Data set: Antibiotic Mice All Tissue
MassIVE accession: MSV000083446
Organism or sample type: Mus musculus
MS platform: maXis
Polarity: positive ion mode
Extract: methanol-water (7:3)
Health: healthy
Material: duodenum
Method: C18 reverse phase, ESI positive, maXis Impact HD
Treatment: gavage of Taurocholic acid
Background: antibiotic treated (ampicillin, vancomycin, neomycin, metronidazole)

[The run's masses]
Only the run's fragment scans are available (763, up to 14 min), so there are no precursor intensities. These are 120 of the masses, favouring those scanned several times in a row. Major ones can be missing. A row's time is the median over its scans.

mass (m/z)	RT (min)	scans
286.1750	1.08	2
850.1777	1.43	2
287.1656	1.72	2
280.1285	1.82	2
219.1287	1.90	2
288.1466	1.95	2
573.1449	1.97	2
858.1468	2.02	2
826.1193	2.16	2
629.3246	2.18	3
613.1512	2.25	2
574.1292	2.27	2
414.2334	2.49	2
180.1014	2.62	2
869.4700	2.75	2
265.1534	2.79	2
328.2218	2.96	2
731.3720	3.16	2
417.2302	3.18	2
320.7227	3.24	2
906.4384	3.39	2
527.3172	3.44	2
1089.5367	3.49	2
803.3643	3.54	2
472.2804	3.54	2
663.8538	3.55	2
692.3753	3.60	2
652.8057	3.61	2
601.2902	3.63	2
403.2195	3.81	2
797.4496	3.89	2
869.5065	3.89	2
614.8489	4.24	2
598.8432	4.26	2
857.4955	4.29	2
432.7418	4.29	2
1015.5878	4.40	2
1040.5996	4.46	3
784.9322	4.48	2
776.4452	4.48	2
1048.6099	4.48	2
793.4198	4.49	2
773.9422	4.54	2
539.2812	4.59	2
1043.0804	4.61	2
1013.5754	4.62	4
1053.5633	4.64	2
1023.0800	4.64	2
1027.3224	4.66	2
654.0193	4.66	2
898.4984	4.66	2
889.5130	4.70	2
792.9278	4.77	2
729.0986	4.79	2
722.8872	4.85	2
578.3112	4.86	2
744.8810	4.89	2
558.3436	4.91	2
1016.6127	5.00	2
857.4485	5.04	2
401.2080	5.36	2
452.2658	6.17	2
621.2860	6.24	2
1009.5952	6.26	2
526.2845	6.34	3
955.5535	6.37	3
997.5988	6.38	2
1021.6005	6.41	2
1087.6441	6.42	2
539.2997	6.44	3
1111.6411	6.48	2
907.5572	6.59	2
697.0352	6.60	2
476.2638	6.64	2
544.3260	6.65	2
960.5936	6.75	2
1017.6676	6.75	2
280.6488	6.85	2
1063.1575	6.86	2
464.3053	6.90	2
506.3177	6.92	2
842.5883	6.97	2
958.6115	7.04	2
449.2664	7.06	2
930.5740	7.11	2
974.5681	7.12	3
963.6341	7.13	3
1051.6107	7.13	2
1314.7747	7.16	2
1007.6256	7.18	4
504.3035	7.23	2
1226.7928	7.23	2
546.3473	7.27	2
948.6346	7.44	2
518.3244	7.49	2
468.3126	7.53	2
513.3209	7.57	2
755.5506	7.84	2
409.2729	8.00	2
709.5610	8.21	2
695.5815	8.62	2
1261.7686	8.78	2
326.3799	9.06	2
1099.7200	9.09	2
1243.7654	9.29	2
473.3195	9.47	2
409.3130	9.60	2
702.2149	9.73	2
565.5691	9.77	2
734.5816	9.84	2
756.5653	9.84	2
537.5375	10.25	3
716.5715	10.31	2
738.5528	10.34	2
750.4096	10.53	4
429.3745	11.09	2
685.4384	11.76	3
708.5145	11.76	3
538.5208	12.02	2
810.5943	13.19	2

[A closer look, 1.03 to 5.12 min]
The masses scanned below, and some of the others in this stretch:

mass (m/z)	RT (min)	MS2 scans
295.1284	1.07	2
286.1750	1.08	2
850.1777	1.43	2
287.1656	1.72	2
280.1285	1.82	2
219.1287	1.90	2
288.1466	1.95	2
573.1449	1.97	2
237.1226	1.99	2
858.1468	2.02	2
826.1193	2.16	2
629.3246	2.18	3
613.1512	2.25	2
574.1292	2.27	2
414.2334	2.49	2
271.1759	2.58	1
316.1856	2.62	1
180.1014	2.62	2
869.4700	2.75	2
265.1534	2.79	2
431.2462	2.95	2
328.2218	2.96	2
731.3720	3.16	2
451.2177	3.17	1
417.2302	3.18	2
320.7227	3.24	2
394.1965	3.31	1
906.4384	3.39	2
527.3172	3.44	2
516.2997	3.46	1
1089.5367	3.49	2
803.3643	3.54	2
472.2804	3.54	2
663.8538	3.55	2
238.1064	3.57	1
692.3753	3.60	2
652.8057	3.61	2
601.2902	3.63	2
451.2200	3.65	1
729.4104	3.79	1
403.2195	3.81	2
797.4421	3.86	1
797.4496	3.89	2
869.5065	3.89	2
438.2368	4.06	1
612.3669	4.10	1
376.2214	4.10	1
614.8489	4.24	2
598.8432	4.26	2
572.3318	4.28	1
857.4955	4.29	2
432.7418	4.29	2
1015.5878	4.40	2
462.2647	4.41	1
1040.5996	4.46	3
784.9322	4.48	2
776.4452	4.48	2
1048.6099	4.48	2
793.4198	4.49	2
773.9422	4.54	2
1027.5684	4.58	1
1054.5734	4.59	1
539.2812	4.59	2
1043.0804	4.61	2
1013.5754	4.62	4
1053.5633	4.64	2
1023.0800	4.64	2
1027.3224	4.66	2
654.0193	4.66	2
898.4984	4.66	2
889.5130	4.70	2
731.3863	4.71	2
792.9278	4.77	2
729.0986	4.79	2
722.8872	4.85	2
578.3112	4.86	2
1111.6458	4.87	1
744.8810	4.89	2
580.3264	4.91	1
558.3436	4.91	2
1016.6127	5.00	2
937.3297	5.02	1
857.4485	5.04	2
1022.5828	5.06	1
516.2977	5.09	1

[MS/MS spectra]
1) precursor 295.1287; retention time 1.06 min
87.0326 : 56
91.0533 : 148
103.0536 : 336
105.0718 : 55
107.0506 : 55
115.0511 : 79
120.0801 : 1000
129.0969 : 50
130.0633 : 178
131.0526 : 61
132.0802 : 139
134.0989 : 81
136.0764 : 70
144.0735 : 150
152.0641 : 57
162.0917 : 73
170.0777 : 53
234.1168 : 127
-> Fragment formulas: 132.0802 C9H10N+, 130.0633 C9H8N+, 120.0801 C8H10N+, 115.0511 C4H7N2O2+, 103.0536 C8H7+, 91.0533 C7H7+. Likely formula C14H18N2O5 ([M+H]+, ion C14H19N2O5+). Confidence 0.90. Likely class: Carboxylic acids and derivatives.
Possible structures for C14H18N2O5 [M+H]+ (probability): Glutamylphenylalanine, NC(CCC(=O)NC(Cc1ccccc1)C(=O)O)C(=O)O: 0.10; not listed: 0.90

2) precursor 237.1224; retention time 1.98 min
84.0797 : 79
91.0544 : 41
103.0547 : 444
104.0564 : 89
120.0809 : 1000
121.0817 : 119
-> Fragments: 120.0809 C8H10N+, 103.0547 C8H7+, 84.0797 C5H10N+. Likely formula C12H16N2O3 ([M+H]+, ion C12H17N2O3+). Confidence 0.95. Likely class: Carboxylic acids and derivatives.

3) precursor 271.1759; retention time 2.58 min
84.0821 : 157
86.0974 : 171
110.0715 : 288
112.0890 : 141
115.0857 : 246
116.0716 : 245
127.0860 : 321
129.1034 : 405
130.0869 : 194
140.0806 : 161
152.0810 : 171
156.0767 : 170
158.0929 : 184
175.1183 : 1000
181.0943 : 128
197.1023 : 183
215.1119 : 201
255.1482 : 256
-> Precursor loses C4H8 to 215.1119. Fragment formulas: 175.1183 C6H15N4O2+, 129.1034 C6H13N2O+. Best ion formula, uncertain: C12H23N4O3+. Confidence 0.54.

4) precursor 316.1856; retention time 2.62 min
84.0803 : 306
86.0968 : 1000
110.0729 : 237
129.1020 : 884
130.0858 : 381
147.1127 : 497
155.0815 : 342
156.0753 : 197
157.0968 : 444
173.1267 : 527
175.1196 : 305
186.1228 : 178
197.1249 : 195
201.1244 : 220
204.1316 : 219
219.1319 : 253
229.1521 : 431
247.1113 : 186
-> Best ion formula, uncertain: C14H26N3O5+. This scan alone may not settle the call. Confidence 0.69.

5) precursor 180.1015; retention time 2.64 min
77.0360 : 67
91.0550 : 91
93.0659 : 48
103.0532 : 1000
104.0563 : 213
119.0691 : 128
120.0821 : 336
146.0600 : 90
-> Peaks explained: 120.0821 C8H10N+, 103.0532 C8H7+. Likely formula C10H13NO2 ([M+H]+, ion C10H14NO2+). Confidence 0.98.
Possible structures for C10H13NO2 [M+H]+ (probability): Methyl l-phenylalaninate, COC(=O)C(N)Cc1ccccc1: 0.22; N-(2-hydroxy-2-phenylethyl)acetamide, CC(=O)NCC(O)c1ccccc1: 0.03; not listed: 0.75

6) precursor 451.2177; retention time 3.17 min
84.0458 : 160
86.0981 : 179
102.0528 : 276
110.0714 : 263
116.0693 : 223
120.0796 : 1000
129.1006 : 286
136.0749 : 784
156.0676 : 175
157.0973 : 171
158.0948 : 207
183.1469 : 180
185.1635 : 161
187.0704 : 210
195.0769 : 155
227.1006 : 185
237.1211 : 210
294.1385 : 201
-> Best ion formula, uncertain: C21H31N4O7+. This scan alone may not settle the call. Confidence 0.70.

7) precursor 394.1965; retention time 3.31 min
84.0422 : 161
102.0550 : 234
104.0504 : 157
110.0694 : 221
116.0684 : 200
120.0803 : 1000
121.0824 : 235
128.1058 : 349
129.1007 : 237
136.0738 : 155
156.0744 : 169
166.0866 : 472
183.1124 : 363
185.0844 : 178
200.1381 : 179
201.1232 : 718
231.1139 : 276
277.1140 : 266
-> Fragment formulas: 231.1139 C13H15N2O2+, 201.1232 C9H17N2O3+, 183.1124 C9H15N2O2+, 166.0866 C9H12NO2+, 128.1058 C7H14NO+, 120.0803 C8H10N+. Likely Glu-Val-Phe, CC(C)C(NC(=O)C(N)CCC(=O)O)C(=O)NC(Cc1ccccc1)C(=O)O or a close isomer (C19H27N3O6, [M+H]+). Confidence 0.84.
Possible structures for C19H27N3O6 [M+H]+ (probability): Glu-Val-Phe, CC(C)C(NC(=O)C(N)CCC(=O)O)C(=O)NC(Cc1ccccc1)C(=O)O: 0.26; Glu-Phe-Val, CC(C)C(NC(=O)C(Cc1ccccc1)NC(=O)C(N)CCC(=O)O)C(=O)O: 0.09; Val-Glu-Phe, CC(C)C(N)C(=O)NC(CCC(=O)O)C(=O)NC(Cc1ccccc1)C(=O)O: 0.04; not listed: 0.61

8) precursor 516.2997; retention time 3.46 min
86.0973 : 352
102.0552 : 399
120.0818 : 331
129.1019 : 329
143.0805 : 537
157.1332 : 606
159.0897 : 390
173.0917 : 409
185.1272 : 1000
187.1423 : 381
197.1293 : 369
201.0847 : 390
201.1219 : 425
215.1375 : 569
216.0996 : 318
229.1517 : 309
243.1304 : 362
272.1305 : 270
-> Likely formula C23H41N5O8 ([M+H]+, ion C23H42N5O8+). This scan alone may not settle the call. Confidence 0.84.

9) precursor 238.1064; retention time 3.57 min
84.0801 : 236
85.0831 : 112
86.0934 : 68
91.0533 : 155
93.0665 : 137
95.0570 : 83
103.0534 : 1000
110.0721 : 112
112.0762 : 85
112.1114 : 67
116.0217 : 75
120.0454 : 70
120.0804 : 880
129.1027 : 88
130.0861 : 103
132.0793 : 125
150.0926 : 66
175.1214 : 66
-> Assigned product ions: 120.0804 C8H10N+, 103.0534 C8H7+. Likely formula C12H15NO4 ([M+H]+, ion C12H16NO4+). Confidence 0.80.
Possible structures for C12H15NO4 [M+H]+ (probability): 2-[(2-methoxyacetyl)amino]-3-phenylpropanoic acid, COCC(=O)NC(Cc1ccccc1)C(=O)O: 0.15; 2-(ethoxycarbonylamino)-3-phenylpropanoic acid, CCOC(=O)NC(Cc1ccccc1)C(=O)O: 0.05; N-lactoyl-phenylalanine, CC(O)C(=O)NC(Cc1ccccc1)C(=O)O: 0.04; not listed: 0.76

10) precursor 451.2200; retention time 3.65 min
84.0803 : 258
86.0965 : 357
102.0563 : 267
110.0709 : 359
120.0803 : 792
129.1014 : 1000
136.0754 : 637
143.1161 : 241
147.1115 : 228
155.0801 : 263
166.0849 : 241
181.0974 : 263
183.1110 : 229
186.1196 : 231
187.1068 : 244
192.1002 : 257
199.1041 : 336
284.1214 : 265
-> Best ion formula, uncertain: C21H31N4O7+. This scan alone may not settle the call. Confidence 0.71.

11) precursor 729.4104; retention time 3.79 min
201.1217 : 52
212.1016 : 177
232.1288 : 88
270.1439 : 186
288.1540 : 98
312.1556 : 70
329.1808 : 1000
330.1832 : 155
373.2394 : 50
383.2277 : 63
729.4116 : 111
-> Likely formula C32H56N8O11 ([M+H]+, ion C32H57N8O11+). Confidence 0.89. Likely class: Polypeptides.

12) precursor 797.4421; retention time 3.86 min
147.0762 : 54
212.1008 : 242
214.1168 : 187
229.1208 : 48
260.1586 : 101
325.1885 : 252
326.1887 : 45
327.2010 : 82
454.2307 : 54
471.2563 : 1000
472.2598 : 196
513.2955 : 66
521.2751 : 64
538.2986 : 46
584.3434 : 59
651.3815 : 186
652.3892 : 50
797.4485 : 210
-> Precursor loses C6H10O4 to 651.3815. Best ion formula, uncertain: C35H61N10O11+. Confidence 0.75.

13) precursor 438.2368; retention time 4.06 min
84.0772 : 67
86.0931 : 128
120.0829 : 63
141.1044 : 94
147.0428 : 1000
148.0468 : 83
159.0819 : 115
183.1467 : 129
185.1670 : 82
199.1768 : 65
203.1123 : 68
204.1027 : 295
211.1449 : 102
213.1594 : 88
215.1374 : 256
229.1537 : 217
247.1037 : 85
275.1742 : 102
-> Assigned product ions: 229.1537 C11H21N2O3+, 215.1374 C10H19N2O3+, 204.1027 C12H14NO2+. [M+H]+ of C25H31N3O4; best candidate, uncertain: Dicoumaroyl Spermidine, O=C(C=Cc1ccc(O)cc1)NCCCCNCCCNC(=O)C=Cc1ccc(O)cc1. Confidence 0.53.
Possible structures for C25H31N3O4 [M+H]+ (probability): Dicoumaroyl Spermidine, O=C(C=Cc1ccc(O)cc1)NCCCCNCCCNC(=O)C=Cc1ccc(O)cc1: 0.53; not listed: 0.47

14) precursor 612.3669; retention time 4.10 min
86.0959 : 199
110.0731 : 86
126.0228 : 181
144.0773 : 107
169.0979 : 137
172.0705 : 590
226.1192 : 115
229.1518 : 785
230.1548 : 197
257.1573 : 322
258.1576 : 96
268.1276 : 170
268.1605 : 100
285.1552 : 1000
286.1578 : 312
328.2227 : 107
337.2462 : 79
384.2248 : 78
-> Assigned product ions: 257.1573 C6H21N6O5+, 226.1192 C10H16N3O3+, 172.0705 C6H10N3O3+, 169.0979 C8H13N2O2+, 144.0773 C5H10N3O2+, 86.0959 C5H12N+. Likely formula C28H49N7O8 ([M+H]+, ion C28H50N7O8+). Confidence 0.88.

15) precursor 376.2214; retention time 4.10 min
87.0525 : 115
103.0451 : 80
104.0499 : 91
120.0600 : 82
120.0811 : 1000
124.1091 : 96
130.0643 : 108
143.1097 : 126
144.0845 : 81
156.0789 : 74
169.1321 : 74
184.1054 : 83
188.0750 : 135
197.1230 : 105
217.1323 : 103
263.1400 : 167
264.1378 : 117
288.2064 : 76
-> Likely formula C20H29N3O4 ([M+H]+, ion C20H30N3O4+). This scan alone may not settle the call. Confidence 0.72.
Possible structures for C20H29N3O4 [M+H]+ (probability): Ile-Pro-Phe, CCC(C)C(N)C(=O)N1CCCC1C(=O)NC(Cc1ccccc1)C(=O)O: 0.28; Leu-Pro-Phe, CC(C)CC(N)C(=O)N1CCCC1C(=O)NC(Cc1ccccc1)C(=O)O: 0.09; not listed: 0.63

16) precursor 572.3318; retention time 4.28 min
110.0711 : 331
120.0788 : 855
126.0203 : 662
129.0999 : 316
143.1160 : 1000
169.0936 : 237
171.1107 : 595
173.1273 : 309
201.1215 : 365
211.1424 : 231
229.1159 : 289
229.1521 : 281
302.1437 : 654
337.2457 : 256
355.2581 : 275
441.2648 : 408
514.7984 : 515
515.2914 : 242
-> Best ion formula, uncertain: C29H50NO8S+. This scan alone may not settle the call. Confidence 0.52.

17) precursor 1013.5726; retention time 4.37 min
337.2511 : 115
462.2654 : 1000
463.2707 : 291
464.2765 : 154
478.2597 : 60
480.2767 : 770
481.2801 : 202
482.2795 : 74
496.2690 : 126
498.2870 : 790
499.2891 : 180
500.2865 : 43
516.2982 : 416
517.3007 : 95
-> Best ion formula, uncertain: C52H89N2O13S2+. Another ion of the same compound would help confirm this. Confidence 0.51.

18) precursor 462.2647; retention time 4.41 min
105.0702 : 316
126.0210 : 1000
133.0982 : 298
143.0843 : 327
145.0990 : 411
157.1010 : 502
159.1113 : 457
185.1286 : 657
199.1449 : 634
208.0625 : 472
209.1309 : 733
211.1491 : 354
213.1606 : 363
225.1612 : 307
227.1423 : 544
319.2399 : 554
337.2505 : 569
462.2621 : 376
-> Peaks explained: 337.2505 C24H33O+, 209.1309 C16H17+, 126.0210 C2H8NO3S+. Best ion formula, uncertain: C26H40NO4S+. Confidence 0.64.

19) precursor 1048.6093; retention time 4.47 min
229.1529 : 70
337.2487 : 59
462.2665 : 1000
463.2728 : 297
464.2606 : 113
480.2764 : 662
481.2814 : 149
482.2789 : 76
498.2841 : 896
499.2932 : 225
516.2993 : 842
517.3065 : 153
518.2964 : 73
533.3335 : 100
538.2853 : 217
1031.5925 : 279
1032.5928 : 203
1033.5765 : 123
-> Ion formula C52H94N3O14S2+; adduct and structure open. Another ion of the same compound would help confirm this. Confidence 0.93.

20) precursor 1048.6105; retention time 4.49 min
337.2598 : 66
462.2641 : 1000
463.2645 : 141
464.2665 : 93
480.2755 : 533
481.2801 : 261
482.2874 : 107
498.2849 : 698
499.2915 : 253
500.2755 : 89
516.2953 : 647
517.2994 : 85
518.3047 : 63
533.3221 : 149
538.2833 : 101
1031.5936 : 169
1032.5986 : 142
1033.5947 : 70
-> Best ion formula, uncertain: C52H94N3O14S2+. Another ion of the same compound would help confirm this. Confidence 0.87.

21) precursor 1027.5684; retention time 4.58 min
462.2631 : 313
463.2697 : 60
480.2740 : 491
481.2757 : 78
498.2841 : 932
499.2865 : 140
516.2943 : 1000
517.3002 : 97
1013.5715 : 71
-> Best ion formula, uncertain: C52H87N2O14S2+. Another ion of the same compound would help confirm this. Confidence 0.70.

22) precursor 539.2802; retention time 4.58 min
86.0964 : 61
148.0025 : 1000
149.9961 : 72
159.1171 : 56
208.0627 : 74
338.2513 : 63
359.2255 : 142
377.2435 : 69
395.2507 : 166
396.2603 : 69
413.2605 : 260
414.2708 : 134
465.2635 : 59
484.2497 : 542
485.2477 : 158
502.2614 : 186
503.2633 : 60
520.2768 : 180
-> Precursor loses 3 H2O to 485.2477. Tentatively Taurocholic acid, CC(CCC(=O)NCCS(=O)(=O)O)C1CCC2C3C(O)CC4CC(O)CCC4(C)C3CC(O)C12C or a related isomer (C26H45NO7S, [M+Na]+). The selected precursor is its M+1 isotope peak. Confidence 0.61.

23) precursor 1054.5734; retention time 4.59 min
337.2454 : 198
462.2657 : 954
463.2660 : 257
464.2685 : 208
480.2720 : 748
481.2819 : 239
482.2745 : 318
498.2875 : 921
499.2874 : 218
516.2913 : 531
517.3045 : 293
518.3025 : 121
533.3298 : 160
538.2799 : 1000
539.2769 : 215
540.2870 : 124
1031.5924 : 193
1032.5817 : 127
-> Ion formula C52H90N2NaO14S2+; adduct and structure open. The selected precursor is its M+1 isotope peak. Confidence 0.98.

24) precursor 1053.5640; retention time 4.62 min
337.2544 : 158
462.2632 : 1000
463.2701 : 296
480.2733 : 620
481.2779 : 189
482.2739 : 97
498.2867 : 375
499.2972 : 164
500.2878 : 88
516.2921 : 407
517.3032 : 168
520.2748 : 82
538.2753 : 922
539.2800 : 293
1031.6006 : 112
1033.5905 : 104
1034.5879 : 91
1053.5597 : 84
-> Ion formula C52H90N2NaO14S2+; adduct and structure open. Confidence 1.00. Likely class: Steroids and steroid derivatives.

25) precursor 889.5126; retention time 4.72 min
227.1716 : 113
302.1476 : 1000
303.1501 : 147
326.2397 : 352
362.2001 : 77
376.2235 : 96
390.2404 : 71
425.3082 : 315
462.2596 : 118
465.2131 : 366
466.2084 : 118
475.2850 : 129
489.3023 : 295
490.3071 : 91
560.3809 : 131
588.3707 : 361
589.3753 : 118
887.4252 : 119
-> Assigned ions: 326.2397 C12H32N5O5+, 227.1716 C8H19N8+. Tentatively CC(C)CC(N)C(=O)NC(CC(C)C)C(=O)NC(C(=O)NC(C(=O)NC(Cc1ccc(O)cc1)C(=O)N1CCCC1C(=O)NC(Cc1c[nH]c2ccccc12)C(=O)O)C(C)C)C(C)C or a related isomer (C47H68N8O9, [M+H]+). Confidence 0.65. Likely class: Polypeptides.

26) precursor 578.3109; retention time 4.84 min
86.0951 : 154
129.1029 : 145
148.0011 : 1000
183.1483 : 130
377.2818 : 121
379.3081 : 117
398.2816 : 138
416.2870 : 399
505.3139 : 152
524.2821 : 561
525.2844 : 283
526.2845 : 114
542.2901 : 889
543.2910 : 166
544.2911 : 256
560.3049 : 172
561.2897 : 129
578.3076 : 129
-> Precursor loses 2 H2O to 542.2901, 3 H2O to 524.2821. Best ion formula, uncertain: C29H49NNaO7S+. Confidence 0.80. Likely class: Steroids and steroid derivatives.

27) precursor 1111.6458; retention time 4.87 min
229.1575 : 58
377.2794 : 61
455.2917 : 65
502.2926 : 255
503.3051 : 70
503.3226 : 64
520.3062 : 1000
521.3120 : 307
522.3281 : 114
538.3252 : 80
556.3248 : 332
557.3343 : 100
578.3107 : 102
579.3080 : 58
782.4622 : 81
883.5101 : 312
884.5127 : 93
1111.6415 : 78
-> Ion formula C58H99N2O14S2+; adduct and structure open. Another ion of the same compound would help confirm this. Much of the strong signal is not assigned to this ion.

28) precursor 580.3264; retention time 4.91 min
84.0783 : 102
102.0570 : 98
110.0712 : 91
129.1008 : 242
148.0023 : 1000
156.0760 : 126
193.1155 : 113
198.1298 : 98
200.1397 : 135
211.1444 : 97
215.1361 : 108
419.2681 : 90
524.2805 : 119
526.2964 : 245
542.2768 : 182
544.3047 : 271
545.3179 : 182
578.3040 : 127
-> Precursor loses 2 H2O to 544.3047, 3 H2O to 526.2964. Best ion formula, uncertain: C29H51NNaO7S+. This scan alone may not settle the call. Confidence 0.83.

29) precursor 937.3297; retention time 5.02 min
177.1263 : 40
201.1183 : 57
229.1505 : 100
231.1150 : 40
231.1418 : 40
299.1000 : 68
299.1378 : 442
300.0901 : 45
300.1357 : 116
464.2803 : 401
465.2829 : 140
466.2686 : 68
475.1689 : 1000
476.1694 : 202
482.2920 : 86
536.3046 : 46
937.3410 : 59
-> Best ion formula, uncertain: C45H53N4O18+. Confidence 0.59.
Possible structures for C45H52N4O18 [M+H]+ (probability): Bilirubin diglucuronide, C=CC1=C(C)C(=Cc2[nH]c(Cc3[nH]c(C=C4NC(=O)C(C)=C4C=C)c(C)c3CCC(=O)OC3OC(C(=O)O)C(O)C(O)C3O)c(CCC(=O)OC3OC(C(=O)O)C(O)C(O)C3O)c2C)NC1=O: 0.36; not listed: 0.64

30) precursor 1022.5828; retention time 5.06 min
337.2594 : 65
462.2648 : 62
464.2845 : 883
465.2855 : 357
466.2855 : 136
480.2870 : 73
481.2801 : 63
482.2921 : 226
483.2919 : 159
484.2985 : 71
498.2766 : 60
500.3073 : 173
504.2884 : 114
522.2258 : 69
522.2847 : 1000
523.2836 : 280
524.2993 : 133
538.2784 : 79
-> Ion formula C52H90N2NaO12S2+; adduct and structure open. The selected precursor is its M+1 isotope peak. Confidence 0.92.

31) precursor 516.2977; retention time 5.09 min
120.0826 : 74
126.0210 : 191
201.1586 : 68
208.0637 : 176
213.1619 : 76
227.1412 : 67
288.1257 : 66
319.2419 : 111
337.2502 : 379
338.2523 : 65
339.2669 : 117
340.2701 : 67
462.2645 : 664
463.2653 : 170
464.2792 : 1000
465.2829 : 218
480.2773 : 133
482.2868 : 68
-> Precursor loses 2 H2O to 480.2773, 3 H2O to 462.2645. Assigned product ions: 462.2645 C26H40NO4S+, 337.2502 C24H33O+, 126.0210 C2H8NO3S+. Ion formula C26H46NO7S+; adduct and structure open. Confidence 0.96. Likely class: Steroids and steroid derivatives.

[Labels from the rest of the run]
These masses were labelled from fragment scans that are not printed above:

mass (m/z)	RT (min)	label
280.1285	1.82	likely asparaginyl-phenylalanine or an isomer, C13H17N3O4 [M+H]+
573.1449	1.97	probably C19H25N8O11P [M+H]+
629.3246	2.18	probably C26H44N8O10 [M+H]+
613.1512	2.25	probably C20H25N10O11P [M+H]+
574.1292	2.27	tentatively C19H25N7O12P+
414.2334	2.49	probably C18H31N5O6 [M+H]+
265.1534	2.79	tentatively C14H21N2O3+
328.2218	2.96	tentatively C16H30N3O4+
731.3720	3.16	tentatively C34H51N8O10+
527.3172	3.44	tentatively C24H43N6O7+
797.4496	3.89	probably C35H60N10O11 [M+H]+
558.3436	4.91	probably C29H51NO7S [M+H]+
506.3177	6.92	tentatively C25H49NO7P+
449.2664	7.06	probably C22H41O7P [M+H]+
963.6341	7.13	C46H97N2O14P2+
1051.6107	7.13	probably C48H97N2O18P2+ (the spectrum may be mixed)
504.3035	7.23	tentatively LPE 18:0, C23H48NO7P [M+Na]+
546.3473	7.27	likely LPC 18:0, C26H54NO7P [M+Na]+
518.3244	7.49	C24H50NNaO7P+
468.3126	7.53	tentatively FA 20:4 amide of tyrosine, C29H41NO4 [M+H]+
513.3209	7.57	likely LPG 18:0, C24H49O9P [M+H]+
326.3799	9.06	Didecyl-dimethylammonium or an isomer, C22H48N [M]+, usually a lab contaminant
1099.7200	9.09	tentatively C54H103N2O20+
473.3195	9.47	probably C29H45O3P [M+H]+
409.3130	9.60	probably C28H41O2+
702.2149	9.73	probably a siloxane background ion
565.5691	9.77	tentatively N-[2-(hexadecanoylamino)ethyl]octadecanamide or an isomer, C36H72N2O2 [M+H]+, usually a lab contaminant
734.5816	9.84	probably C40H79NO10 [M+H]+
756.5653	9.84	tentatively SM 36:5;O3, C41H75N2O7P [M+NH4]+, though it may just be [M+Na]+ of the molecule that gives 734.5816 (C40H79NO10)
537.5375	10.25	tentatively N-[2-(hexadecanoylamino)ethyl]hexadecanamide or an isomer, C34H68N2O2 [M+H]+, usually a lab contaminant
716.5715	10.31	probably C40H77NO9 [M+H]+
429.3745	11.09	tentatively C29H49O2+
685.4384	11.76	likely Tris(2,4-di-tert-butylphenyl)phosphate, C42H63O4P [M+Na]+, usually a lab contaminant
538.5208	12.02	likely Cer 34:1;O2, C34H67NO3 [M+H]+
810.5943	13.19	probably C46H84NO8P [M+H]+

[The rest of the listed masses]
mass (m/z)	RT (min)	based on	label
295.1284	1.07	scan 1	probably C14H18N2O5 [M+H]+
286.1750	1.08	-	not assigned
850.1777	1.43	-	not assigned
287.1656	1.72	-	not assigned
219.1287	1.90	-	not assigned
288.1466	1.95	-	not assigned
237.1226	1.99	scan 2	probably C12H16N2O3 [M+H]+
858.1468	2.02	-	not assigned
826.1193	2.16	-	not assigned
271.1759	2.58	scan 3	tentatively C12H23N4O3+
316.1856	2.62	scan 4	tentatively C14H26N3O5+
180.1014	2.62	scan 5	probably C10H13NO2 [M+H]+
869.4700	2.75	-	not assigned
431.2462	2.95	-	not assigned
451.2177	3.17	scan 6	tentatively C21H31N4O7+
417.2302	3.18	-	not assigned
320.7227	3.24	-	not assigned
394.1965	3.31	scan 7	likely Glu-Val-Phe or an isomer, C19H27N3O6 [M+H]+
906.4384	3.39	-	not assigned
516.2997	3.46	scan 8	probably C23H41N5O8 [M+H]+
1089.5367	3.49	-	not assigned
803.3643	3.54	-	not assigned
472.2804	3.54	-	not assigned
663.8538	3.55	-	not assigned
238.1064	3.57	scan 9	probably C12H15NO4 [M+H]+
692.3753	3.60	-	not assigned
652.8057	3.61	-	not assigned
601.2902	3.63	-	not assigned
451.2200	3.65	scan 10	tentatively C21H31N4O7+
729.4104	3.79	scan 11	probably C32H56N8O11 [M+H]+
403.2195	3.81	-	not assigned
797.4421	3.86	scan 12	tentatively C35H61N10O11+
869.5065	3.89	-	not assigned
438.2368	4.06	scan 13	tentatively Dicoumaroyl Spermidine, C25H31N3O4 [M+H]+
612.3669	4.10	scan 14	probably C28H49N7O8 [M+H]+
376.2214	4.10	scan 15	probably C20H29N3O4 [M+H]+
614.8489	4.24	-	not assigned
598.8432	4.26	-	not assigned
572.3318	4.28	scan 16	tentatively C29H50NO8S+
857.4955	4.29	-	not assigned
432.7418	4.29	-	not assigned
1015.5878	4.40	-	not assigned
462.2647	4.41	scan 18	tentatively C26H40NO4S+
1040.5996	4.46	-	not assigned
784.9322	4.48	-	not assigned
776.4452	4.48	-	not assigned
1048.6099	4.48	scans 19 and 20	probably C52H94N3O14S2+
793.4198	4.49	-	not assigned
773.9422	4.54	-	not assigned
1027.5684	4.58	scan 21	tentatively C52H87N2O14S2+
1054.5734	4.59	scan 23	perhaps an isotope peak of C52H90N2NaO14S2+
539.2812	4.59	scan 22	perhaps an isotope peak of C26H45NNaO7S+
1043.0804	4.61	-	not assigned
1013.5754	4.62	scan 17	tentatively C52H89N2O13S2+
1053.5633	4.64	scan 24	C52H90N2NaO14S2+
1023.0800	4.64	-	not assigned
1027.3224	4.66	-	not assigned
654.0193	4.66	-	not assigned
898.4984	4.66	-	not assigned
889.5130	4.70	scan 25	tentatively CC(C)CC(N)C(=O)NC(CC(C)C)C(=O)NC(C(=O)NC(C(=O)NC(Cc1ccc(O)cc1)C(=O)N1CCCC1C(=O)NC(Cc1c[nH]c2ccccc12)C(=O)O)C(C)C)C(C)C or an isomer, C47H68N8O9 [M+H]+
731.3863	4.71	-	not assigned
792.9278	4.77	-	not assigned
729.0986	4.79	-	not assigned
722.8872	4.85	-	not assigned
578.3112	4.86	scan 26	tentatively C29H49NNaO7S+
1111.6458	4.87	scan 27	probably C58H99N2O14S2+ (the spectrum may be mixed)
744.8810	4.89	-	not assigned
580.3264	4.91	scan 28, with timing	probably [M+Na]+ of the molecule that gives 558.3436 (C29H51NO7S)
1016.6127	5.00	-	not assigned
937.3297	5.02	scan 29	tentatively C45H53N4O18+
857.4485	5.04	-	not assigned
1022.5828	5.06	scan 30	perhaps an isotope peak of C52H90N2NaO12S2+
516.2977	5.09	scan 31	C26H46NO7S+
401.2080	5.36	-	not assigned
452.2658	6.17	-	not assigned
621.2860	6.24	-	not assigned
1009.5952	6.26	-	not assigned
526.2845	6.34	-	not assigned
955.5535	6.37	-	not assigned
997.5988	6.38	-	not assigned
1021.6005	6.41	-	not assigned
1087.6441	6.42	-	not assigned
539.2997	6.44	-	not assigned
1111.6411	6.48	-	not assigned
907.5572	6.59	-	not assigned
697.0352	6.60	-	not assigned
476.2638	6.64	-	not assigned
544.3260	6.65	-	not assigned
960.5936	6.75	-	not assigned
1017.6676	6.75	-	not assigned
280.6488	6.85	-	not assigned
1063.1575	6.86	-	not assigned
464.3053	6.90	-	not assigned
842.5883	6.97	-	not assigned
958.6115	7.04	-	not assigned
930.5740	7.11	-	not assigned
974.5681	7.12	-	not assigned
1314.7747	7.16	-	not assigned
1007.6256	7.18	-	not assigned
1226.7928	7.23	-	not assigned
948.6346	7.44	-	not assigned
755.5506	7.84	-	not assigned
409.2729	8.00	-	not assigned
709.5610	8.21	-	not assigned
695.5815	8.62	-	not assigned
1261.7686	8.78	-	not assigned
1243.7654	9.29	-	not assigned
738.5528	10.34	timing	probably [M+Na]+ of the molecule that gives 716.5715 (C40H77NO9)
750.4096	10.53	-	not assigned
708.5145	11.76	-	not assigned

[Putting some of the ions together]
- At 4.91 min, 2 masses probably come from one molecule, C29H51NO7S: 558.3436 [M+H]+ and 580.3264 [M+Na]+.
- At 10.31 min, 2 masses probably come from one molecule, C40H77NO9: 716.5715 [M+H]+ and 738.5528 [M+Na]+.